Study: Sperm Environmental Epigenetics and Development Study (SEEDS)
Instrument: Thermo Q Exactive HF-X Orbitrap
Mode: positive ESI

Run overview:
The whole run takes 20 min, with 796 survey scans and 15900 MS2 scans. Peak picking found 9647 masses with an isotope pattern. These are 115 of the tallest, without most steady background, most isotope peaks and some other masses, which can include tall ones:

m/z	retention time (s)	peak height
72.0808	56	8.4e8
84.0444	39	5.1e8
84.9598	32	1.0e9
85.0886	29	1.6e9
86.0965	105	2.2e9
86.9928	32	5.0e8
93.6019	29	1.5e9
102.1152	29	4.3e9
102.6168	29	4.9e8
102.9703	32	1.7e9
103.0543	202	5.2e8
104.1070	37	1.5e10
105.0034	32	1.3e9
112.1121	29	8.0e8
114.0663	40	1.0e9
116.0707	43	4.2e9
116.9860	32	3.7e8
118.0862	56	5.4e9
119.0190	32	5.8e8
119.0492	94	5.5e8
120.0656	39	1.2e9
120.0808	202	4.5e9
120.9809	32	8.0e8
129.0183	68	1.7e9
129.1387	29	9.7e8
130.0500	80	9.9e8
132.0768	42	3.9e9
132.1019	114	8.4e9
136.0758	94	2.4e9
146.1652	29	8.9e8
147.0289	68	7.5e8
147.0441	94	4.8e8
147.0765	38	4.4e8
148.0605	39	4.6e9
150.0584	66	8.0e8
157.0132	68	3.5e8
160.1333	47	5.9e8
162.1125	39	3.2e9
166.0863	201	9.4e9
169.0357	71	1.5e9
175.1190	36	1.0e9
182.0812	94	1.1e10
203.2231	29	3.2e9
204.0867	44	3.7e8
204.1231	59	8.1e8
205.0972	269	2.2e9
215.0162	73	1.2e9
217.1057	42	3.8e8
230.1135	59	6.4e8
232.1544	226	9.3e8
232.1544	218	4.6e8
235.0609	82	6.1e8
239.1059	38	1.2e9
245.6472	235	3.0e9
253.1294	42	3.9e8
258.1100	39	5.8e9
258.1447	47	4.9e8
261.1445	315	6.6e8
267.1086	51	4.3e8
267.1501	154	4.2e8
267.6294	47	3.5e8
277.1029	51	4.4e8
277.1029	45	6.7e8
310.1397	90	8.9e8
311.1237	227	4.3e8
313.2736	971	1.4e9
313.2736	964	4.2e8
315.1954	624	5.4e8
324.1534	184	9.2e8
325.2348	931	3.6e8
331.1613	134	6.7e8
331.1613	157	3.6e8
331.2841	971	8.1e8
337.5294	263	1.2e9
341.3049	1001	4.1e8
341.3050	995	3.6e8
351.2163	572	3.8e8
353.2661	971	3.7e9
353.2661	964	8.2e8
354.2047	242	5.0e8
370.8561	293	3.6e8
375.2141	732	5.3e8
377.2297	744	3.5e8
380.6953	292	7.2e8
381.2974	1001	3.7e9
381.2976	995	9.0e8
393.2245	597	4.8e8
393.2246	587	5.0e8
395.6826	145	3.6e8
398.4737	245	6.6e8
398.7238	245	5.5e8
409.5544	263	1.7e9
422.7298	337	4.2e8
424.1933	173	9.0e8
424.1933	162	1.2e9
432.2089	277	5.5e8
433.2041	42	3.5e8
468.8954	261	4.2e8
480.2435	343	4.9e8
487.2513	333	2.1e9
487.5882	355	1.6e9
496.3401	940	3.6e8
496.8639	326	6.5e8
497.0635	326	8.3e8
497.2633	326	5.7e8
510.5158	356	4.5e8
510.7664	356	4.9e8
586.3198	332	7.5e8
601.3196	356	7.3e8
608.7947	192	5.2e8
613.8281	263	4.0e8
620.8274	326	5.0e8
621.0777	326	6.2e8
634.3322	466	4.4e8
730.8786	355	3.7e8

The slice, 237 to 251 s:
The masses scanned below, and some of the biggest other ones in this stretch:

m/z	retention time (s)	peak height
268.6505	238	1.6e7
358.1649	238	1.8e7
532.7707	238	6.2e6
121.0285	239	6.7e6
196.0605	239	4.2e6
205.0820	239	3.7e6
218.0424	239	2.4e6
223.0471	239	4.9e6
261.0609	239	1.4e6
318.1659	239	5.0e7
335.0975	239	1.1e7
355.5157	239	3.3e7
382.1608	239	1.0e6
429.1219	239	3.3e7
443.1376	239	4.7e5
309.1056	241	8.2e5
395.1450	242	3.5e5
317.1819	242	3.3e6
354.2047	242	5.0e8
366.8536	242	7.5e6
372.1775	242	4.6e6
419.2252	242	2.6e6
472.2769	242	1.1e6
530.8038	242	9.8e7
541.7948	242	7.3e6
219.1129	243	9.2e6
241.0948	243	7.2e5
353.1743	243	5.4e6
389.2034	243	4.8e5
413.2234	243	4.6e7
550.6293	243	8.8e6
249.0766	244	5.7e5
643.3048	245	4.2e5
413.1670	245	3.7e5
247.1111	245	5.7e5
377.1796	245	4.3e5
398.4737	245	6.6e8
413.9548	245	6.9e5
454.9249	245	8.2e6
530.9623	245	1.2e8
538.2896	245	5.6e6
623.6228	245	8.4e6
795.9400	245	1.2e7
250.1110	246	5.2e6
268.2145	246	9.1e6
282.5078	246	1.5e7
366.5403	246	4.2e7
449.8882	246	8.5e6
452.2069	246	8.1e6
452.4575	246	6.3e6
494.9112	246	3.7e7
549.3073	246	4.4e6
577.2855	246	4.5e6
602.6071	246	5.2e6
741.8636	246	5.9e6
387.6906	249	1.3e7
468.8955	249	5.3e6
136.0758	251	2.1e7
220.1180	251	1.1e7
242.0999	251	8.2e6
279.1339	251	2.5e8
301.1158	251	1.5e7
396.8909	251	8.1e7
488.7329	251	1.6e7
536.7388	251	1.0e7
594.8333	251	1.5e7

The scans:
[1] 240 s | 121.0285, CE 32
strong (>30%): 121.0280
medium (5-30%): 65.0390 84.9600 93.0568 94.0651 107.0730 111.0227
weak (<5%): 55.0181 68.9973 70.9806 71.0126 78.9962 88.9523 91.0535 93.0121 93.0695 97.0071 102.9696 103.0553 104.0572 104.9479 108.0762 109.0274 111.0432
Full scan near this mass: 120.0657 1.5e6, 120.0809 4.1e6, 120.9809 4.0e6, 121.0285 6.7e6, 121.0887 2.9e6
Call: Ion formula probably C7H5O2+. The spectrum may be mixed.

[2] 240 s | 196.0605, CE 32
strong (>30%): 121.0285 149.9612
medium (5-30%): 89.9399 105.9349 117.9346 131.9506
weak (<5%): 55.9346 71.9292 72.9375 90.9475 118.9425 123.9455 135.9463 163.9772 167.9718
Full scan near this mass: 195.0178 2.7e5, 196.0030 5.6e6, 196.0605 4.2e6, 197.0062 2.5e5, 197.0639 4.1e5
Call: Ion formula C9H10NO4+; adduct and structure open.
Peak formulas, by exact mass: 121.0285 C7H5O2+ (C2H5NO2 lost)

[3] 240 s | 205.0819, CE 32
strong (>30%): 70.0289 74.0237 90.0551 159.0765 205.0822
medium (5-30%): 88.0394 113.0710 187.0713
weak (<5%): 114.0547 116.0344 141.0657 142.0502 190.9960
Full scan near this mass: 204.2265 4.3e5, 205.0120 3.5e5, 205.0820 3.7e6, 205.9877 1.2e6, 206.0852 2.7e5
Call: Ion formula C7H13N2O5+; adduct and structure open.
Peak formulas, by exact mass: 205.0822 C7H13N2O5+ precursor; 187.0713 C7H11N2O4+ (H2O lost); 159.0765 C6H11N2O3+ (CH2O2 lost); 142.0502 C6H8NO3+ (CH5NO2 lost); 113.0710 C5H9N2O+ (C2H4O4 lost); 90.0551 C3H8NO2+; 88.0394 C3H6NO2+; 74.0237 C2H4NO2+; 70.0289 C3H4NO+

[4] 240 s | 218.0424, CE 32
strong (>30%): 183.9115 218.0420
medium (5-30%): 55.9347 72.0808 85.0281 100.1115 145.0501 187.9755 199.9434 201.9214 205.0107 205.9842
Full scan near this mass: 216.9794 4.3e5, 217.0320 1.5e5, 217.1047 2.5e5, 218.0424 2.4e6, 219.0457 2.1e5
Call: Ion formula C9H9NNaO4+; adduct and structure open. This ion alone may not settle the call.

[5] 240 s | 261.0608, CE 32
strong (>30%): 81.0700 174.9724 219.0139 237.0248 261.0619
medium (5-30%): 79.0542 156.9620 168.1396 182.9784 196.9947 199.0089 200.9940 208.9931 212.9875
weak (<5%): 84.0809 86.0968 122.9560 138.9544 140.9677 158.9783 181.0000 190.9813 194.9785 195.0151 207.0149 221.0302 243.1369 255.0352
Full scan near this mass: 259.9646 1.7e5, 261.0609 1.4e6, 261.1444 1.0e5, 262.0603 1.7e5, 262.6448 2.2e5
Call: Neutral losses: C3H6 to 219.0139.

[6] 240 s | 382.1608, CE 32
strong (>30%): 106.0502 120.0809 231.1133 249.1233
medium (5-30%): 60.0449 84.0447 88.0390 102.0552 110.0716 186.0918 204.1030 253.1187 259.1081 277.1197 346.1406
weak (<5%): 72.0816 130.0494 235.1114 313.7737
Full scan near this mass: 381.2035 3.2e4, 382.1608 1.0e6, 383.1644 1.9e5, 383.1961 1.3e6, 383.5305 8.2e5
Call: [M+H]+ of C17H23N3O7; a weak lead is Glu-Phe-Ser, NC(CCC(=O)O)C(=O)NC(Cc1ccccc1)C(=O)NC(CO)C(=O)O or something close to it.
Peak formulas, by exact mass: 346.1406 C17H20N3O5+ (2 H2O lost); 259.1081 C14H15N2O3+; 253.1187 C12H17N2O4+; 249.1233 C13H17N2O3+; 231.1133 C13H15N2O2+; 204.1030 C12H14NO2+; 186.0918 C12H12NO+; 120.0809 C8H10N+; 110.0716 C5H8N3+; 106.0502 C3H8NO3+; 102.0552 C4H8NO2+; 88.0390 C3H6NO2+; 84.0447 C4H6NO+; 60.0449 C2H6NO+

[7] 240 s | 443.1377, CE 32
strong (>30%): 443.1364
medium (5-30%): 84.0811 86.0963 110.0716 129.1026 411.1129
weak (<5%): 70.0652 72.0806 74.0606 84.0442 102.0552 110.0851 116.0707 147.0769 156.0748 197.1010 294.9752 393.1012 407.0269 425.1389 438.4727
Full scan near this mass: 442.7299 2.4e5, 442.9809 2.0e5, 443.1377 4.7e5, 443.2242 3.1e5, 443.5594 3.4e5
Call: Neutral losses: CH4O to 411.1129. Fragments with one fitting formula: 147.0769 C5H11N2O3+, 129.1026 C6H13N2O+, 116.0707 C5H10NO2+, 110.0716 C5H8N3+, 102.0552 C4H8NO2+, 86.0963 C5H12N+, 84.0811 C5H10N+, 84.0442 C4H6NO+, 74.0606 C3H8NO+, 72.0806 C4H10N+, 70.0652 C4H8N+. The spectrum may be mixed.

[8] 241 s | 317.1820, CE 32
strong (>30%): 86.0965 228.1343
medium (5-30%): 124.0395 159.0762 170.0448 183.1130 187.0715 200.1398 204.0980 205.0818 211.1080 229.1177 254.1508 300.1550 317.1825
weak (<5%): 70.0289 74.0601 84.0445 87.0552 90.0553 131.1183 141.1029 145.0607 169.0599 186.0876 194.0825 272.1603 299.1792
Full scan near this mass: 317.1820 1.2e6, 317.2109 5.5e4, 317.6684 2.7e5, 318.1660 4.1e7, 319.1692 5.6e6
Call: [M+H]+ of C13H24N4O5; a weak lead is Leu-Asn-Ala, CC(C)CC(N)C(=O)NC(CC(N)=O)C(=O)NC(C)C(=O)O or something close to it.
Ranked candidates for C13H24N4O5 [M+H]+: 20% Leu-Asn-Ala, CC(C)CC(N)C(=O)NC(CC(N)=O)C(=O)NC(C)C(=O)O; 13% Ile-Asn-Ala, CCC(C)C(N)C(=O)NC(CC(N)=O)C(=O)NC(C)C(=O)O; 67% none of these
Peak formulas, by exact mass: 317.1825 C13H25N4O5+ precursor; 300.1550 C13H22N3O5+ (NH3 lost); 254.1508 C12H20N3O3+ (CH5NO2 lost); 229.1177 C10H17N2O4+ (C3H8N2O lost); 228.1343 C10H18N3O3+ (C3H7NO2 lost); 211.1080 C10H15N2O3+; 205.0818 C7H13N2O5+; 204.0980 C7H14N3O4+; 200.1398 C9H18N3O2+; 187.0715 C7H11N2O4+; 183.1130 C9H15N2O2+; 170.0448 C7H8NO4+; 159.0762 C6H11N2O3+; 145.0607 C5H9N2O3+; 124.0395 C6H6NO2+; 87.0552 C3H7N2O+; 86.0965 C5H12N+

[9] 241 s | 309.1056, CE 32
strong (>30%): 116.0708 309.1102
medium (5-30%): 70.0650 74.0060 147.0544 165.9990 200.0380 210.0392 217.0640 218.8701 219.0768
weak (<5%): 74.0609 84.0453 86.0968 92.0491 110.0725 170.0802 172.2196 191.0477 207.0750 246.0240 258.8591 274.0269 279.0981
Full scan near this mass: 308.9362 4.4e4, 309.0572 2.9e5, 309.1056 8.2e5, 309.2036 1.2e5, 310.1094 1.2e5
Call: Fragments with one fitting formula: 116.0708 C5H10NO2+, 92.0491 C6H6N+, 86.0968 C5H12N+, 70.0650 C4H8N+.

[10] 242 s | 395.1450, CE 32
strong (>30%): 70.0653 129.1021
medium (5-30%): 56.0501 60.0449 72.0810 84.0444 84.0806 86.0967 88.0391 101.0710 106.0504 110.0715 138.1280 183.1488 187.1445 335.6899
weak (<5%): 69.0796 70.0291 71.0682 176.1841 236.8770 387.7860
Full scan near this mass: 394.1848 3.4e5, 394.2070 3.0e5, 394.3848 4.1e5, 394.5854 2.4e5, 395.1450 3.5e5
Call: Ranked ion formulas (unconfirmed): C18H23N2O8+ 0.58. The first would be C18H22N2O8 as [M+H]+. Assuming C18H23N2O8+: peaks explained: 183.1488 C10H19N2O+, 138.1280 C9H16N+, 129.1021 C6H13N2O+, 106.0504 C3H8NO3+, 101.0710 C4H9N2O+, 88.0391 C3H6NO2+, 86.0967 C5H12N+, 84.0806 C5H10N+, 84.0444 C4H6NO+, 72.0810 C4H10N+, 70.0653 C4H8N+, 70.0291 C3H4NO+, 60.0449 C2H6NO+, 56.0501 C3H6N+. The spectrum may be mixed.

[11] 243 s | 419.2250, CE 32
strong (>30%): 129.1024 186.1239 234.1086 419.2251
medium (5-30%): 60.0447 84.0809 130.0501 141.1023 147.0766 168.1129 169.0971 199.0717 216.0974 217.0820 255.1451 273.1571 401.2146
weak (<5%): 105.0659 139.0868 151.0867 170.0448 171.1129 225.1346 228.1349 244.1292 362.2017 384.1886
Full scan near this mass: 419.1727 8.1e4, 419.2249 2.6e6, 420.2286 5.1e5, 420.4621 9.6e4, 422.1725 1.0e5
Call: C16H31N6O7+; most likely C16H30N6O7 as [M+H]+. No structure assigned.
Ranked candidates for C16H30N6O7 [M+H]+: 18% NCCCCC(NC(=O)CN)C(=O)NC(CO)C(=O)NC(CCC(N)=O)C(=O)O (in silico); 82% none of these
Peak formulas, by exact mass: 419.2251 C16H31N6O7+ precursor; 401.2146 C16H29N6O6+ (H2O lost); 255.1451 C11H19N4O3+; 234.1086 C8H16N3O5+; 217.0820 C8H13N2O5+; 216.0974 C8H14N3O4+; 199.0717 C8H11N2O4+; 186.1239 C8H16N3O2+; 170.0448 C7H8NO4+; 169.0971 C8H13N2O2+; 168.1129 C8H14N3O+; 151.0867 C8H11N2O+; 147.0766 C5H11N2O3+; 141.1023 C7H13N2O+; 130.0501 C5H8NO3+; 129.1024 C6H13N2O+; 105.0659 C3H9N2O2+; 84.0809 C5H10N+; 60.0447 C2H6NO+

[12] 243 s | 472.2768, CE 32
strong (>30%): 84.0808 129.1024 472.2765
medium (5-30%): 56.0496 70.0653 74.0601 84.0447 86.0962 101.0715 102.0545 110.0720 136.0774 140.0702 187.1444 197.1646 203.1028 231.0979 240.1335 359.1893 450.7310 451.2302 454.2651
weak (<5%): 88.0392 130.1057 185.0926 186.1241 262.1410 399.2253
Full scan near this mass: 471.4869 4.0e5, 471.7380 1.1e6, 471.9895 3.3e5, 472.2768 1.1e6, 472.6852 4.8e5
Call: Ion formula probably C21H38N5O7+. The spectrum may be mixed.
Peak formulas, by exact mass: 472.2765 C21H38N5O7+ precursor; 454.2651 C21H36N5O6+ (H2O lost); 240.1335 C11H18N3O3+; 231.0979 C9H15N2O5+; 203.1028 C8H15N2O4+; 197.1646 C11H21N2O+; 187.1444 C9H19N2O2+; 186.1241 C8H16N3O2+; 185.0926 C8H13N2O3+; 140.0702 C7H10NO2+; 129.1024 C6H13N2O+; 110.0720 C5H8N3+; 102.0545 C4H8NO2+; 101.0715 C4H9N2O+; 88.0392 C3H6NO2+; 86.0962 C5H12N+; 84.0808 C5H10N+; 84.0447 C4H6NO+; 74.0601 C3H8NO+; 70.0653 C4H8N+; 56.0496 C3H6N+

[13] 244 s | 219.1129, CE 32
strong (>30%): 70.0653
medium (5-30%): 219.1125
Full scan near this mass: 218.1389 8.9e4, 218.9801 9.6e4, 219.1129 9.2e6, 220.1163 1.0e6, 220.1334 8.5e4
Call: Ion formula C12H15N2O2+; adduct and structure open.
Peak formulas, by exact mass: 219.1125 C12H15N2O2+ precursor; 70.0653 C4H8N+

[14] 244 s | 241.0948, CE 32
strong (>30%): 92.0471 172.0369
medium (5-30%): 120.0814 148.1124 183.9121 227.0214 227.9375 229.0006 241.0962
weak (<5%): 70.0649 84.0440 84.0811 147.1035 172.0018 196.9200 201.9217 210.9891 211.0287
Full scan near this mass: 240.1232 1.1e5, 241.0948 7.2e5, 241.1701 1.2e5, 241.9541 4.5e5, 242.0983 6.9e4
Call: Ion formula C12H14N2NaO2+; adduct and structure open. This ion alone may not settle the call.
Peak formulas, by exact mass: 241.0962 C12H14N2NaO2+ precursor; 172.0369 C8H7NNaO2+ (C4H7N lost); 148.1124 C10H14N+ (C2NNaO2 lost); 120.0814 C8H10N+; 92.0471 C4H7NNa+

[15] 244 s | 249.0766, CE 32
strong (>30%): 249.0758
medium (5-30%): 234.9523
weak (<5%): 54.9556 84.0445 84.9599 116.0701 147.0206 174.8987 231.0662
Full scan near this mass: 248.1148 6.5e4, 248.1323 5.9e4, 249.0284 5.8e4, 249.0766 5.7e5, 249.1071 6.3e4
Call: Neutral losses: H2O to 231.0662. Fragments with one fitting formula: 84.0445 C4H6NO+.

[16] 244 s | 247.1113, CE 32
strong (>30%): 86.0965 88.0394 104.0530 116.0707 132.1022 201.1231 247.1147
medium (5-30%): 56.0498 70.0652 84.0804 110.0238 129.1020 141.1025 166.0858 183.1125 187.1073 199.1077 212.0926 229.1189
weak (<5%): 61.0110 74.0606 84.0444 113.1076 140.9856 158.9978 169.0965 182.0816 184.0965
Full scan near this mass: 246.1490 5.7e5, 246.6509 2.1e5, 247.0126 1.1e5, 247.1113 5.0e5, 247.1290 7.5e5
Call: Ranked ion formulas (unconfirmed): C10H19N2O3S+ 0.87. The first would be C10H18N2O3S as [M+H]+. Assuming C10H19N2O3S+: fragments: 201.1231 C9H17N2O3+, 199.1077 C9H15N2O3+, 187.1073 C8H15N2O3+, 184.0965 C9H14NO3+, 183.1125 C9H15N2O2+, 166.0858 C9H12NO2+, 141.1025 C7H13N2O+, 132.1022 C6H14NO2+, 129.1020 C6H13N2O+, 116.0707 C5H10NO2+, 110.0238 C5H4NO2+, 104.0530 C4H10NS+, 88.0394 C3H6NO2+, 86.0965 C5H12N+, 84.0804 C5H10N+, 70.0652 C4H8N+, 61.0110 C2H5S+, 56.0498 C3H6N+. The spectrum may be mixed.

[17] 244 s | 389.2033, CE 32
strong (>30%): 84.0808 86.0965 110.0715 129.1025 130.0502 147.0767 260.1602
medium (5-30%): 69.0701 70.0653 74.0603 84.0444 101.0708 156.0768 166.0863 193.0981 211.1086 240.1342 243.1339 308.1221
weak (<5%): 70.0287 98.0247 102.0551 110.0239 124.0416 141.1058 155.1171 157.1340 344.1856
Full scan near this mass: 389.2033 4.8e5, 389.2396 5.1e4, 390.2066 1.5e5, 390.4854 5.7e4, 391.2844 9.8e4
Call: Ion formula probably C16H29N4O7+.
Ranked candidates for C16H28N4O7 [M+H]+: 13% Glu-Ile-Gln, CCC(C)C(NC(=O)C(N)CCC(=O)O)C(=O)NC(CCC(N)=O)C(=O)O; 12% Ile-Glu-Gln, CCC(C)C(N)C(=O)NC(CCC(=O)O)C(=O)NC(CCC(N)=O)C(=O)O; 10% Leu-Glu-Gln, CC(C)CC(N)C(=O)NC(CCC(=O)O)C(=O)NC(CCC(N)=O)C(=O)O; 65% none of these
Peak formulas, by exact mass: 260.1602 C11H22N3O4+; 243.1339 C11H19N2O4+; 240.1342 C11H18N3O3+; 211.1086 C10H15N2O3+; 193.0981 C10H13N2O2+; 166.0863 C9H12NO2+; 157.1340 C8H17N2O+; 156.0768 C6H10N3O2+; 155.1171 C8H15N2O+; 147.0767 C5H11N2O3+; 130.0502 C5H8NO3+; 129.1025 C6H13N2O+; 110.0715 C5H8N3+; 110.0239 C5H4NO2+; 102.0551 C4H8NO2+; 101.0708 C4H9N2O+; 98.0247 C4H4NO2+; 86.0965 C5H12N+; 84.0808 C5H10N+; 84.0444 C4H6NO+; 74.0603 C3H8NO+; 70.0653 C4H8N+; 70.0287 C3H4NO+; 69.0701 C5H9+

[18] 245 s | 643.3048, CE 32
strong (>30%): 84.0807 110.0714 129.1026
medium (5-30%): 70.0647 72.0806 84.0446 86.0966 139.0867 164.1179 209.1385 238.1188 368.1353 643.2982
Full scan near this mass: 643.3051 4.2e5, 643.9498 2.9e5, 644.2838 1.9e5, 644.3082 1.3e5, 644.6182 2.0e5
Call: Fragments with one fitting formula: 164.1179 C9H14N3+, 139.0867 C7H11N2O+, 129.1026 C6H13N2O+, 110.0714 C5H8N3+, 86.0966 C5H12N+, 84.0807 C5H10N+, 84.0446 C4H6NO+, 72.0806 C4H10N+, 70.0647 C4H8N+.

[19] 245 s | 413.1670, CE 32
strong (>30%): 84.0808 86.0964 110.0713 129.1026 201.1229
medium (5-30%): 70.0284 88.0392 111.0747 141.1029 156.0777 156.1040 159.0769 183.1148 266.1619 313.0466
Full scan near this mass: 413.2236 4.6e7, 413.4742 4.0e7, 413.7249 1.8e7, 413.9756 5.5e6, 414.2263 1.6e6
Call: Fragments with one fitting formula: 159.0769 C6H11N2O3+, 141.1029 C7H13N2O+, 129.1026 C6H13N2O+, 110.0713 C5H8N3+, 88.0392 C3H6NO2+, 86.0964 C5H12N+, 84.0808 C5H10N+, 70.0284 C3H4NO+. Ranked ion formulas (unconfirmed): C17H25N4O8+ 0.47. The spectrum may be mixed.

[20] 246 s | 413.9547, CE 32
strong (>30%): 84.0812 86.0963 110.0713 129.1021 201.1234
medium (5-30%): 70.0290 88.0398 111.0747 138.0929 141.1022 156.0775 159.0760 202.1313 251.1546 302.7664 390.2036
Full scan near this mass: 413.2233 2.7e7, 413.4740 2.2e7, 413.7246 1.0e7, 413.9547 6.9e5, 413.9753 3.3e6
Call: Fragments with one fitting formula: 159.0760 C6H11N2O3+, 141.1022 C7H13N2O+, 129.1021 C6H13N2O+, 110.0713 C5H8N3+, 88.0398 C3H6NO2+, 86.0963 C5H12N+, 84.0812 C5H10N+, 70.0290 C3H4NO+. The spectrum may be mixed.

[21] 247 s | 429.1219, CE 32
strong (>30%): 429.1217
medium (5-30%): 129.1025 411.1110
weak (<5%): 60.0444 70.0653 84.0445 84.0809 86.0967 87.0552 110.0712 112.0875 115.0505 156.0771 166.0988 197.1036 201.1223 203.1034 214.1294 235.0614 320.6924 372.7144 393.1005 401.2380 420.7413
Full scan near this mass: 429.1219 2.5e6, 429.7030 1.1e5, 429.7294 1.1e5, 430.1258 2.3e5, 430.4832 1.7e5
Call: Ion C21H14FN8O2+; neutral C21H13FN8O2, RDBE 19; structure open.
Peak formulas, by exact mass: 429.1217 C21H14FN8O2+ precursor; 411.1110 C21H12FN8O+ (H2O lost); 393.1005 C21H10FN8+ (2 H2O lost); 235.0614 C13H7N4O+; 84.0445 C4H6NO+

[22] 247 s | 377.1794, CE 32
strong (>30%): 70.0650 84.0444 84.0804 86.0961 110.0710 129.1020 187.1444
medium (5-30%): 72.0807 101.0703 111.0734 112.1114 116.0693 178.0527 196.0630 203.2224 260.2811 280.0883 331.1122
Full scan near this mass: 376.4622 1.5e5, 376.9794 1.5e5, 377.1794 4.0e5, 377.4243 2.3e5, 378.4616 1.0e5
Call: Fragments with one fitting formula: 129.1020 C6H13N2O+, 110.0710 C5H8N3+, 86.0961 C5H12N+, 84.0804 C5H10N+, 84.0444 C4H6NO+, 72.0807 C4H10N+, 70.0650 C4H8N+. The spectrum may be mixed.

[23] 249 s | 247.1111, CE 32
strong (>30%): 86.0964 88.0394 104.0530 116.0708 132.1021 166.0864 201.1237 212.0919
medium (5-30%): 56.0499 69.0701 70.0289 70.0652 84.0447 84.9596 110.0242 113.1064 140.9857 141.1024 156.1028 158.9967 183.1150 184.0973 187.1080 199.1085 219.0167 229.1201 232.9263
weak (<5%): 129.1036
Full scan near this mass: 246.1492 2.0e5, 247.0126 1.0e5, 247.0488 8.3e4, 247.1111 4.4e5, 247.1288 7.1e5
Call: [M+H]+ of C10H18N2O3S; a weak lead is Methionylproline, CSCCC(N)C(=O)N1CCCC1C(=O)O or something close to it. The spectrum may be mixed.
Peak formulas, by exact mass: 201.1237 C9H17N2O3+ (CH2S lost); 199.1085 C9H15N2O3+ (CH4S lost); 187.1080 C8H15N2O3+ (C2H4S lost); 184.0973 C9H14NO3+ (CH5NS lost); 166.0864 C9H12NO2+; 156.1028 C8H14NO2+ (C2H5NOS lost); 141.1024 C7H13N2O+; 132.1021 C6H14NO2+; 116.0708 C5H10NO2+; 110.0242 C5H4NO2+; 104.0530 C4H10NS+; 88.0394 C3H6NO2+; 86.0964 C5H12N+; 84.0447 C4H6NO+; 70.0652 C4H8N+; 70.0289 C3H4NO+; 69.0701 C5H9+; 56.0499 C3H6N+

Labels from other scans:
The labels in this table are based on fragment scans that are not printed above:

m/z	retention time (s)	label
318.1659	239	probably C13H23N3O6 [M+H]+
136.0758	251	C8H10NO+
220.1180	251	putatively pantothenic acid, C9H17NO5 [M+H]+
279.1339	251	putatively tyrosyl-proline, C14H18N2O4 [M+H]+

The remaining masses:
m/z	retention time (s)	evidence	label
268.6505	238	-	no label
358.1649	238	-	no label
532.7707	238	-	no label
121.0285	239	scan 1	tentatively C7H5O2+ (the spectrum may be mixed)
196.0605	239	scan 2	C9H10NO4+
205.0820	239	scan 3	C7H13N2O5+
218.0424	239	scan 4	probably C9H9NNaO4+
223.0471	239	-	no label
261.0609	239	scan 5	no label
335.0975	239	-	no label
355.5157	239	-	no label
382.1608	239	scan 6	tentatively Glu-Phe-Ser or an isomer, C17H23N3O7 [M+H]+
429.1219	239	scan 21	C21H14FN8O2+
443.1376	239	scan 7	no label
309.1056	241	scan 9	no label
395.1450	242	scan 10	no label
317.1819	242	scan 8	tentatively Leu-Asn-Ala or an isomer, C13H24N4O5 [M+H]+
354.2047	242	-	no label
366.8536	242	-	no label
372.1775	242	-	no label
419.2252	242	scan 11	probably C16H30N6O7 [M+H]+
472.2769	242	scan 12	tentatively C21H38N5O7+ (the spectrum may be mixed)
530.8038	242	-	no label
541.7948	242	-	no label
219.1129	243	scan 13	C12H15N2O2+
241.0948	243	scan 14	probably C12H14N2NaO2+
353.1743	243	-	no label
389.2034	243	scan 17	tentatively C16H29N4O7+
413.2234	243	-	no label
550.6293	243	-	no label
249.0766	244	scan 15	no label
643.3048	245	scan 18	no label
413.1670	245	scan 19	no label
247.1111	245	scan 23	tentatively Methionylproline or an isomer, C10H18N2O3S [M+H]+ (the spectrum may be mixed)
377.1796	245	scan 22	no label
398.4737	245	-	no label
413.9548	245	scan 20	no label
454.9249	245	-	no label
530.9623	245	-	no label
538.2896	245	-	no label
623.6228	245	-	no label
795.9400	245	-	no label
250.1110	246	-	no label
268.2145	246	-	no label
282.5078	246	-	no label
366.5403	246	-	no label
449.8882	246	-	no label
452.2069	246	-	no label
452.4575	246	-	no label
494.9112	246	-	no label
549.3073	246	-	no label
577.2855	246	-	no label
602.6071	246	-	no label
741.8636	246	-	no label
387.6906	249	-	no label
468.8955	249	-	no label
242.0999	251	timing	probably [M+Na]+ of the molecule that gives 220.1180 (putatively pantothenic acid)
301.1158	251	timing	probably [M+Na]+ of the molecule that gives 279.1339 (putatively tyrosyl-proline)
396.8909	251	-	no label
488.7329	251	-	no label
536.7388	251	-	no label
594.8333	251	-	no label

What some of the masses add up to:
- At 251 s, 2 masses probably come from one molecule, putatively tyrosyl-proline (C14H18N2O4): 279.1339 [M+H]+ and 301.1158 [M+Na]+.
- At 251 s, 2 masses probably come from one molecule, putatively pantothenic acid (C9H17NO5): 220.1180 [M+H]+ and 242.0999 [M+Na]+.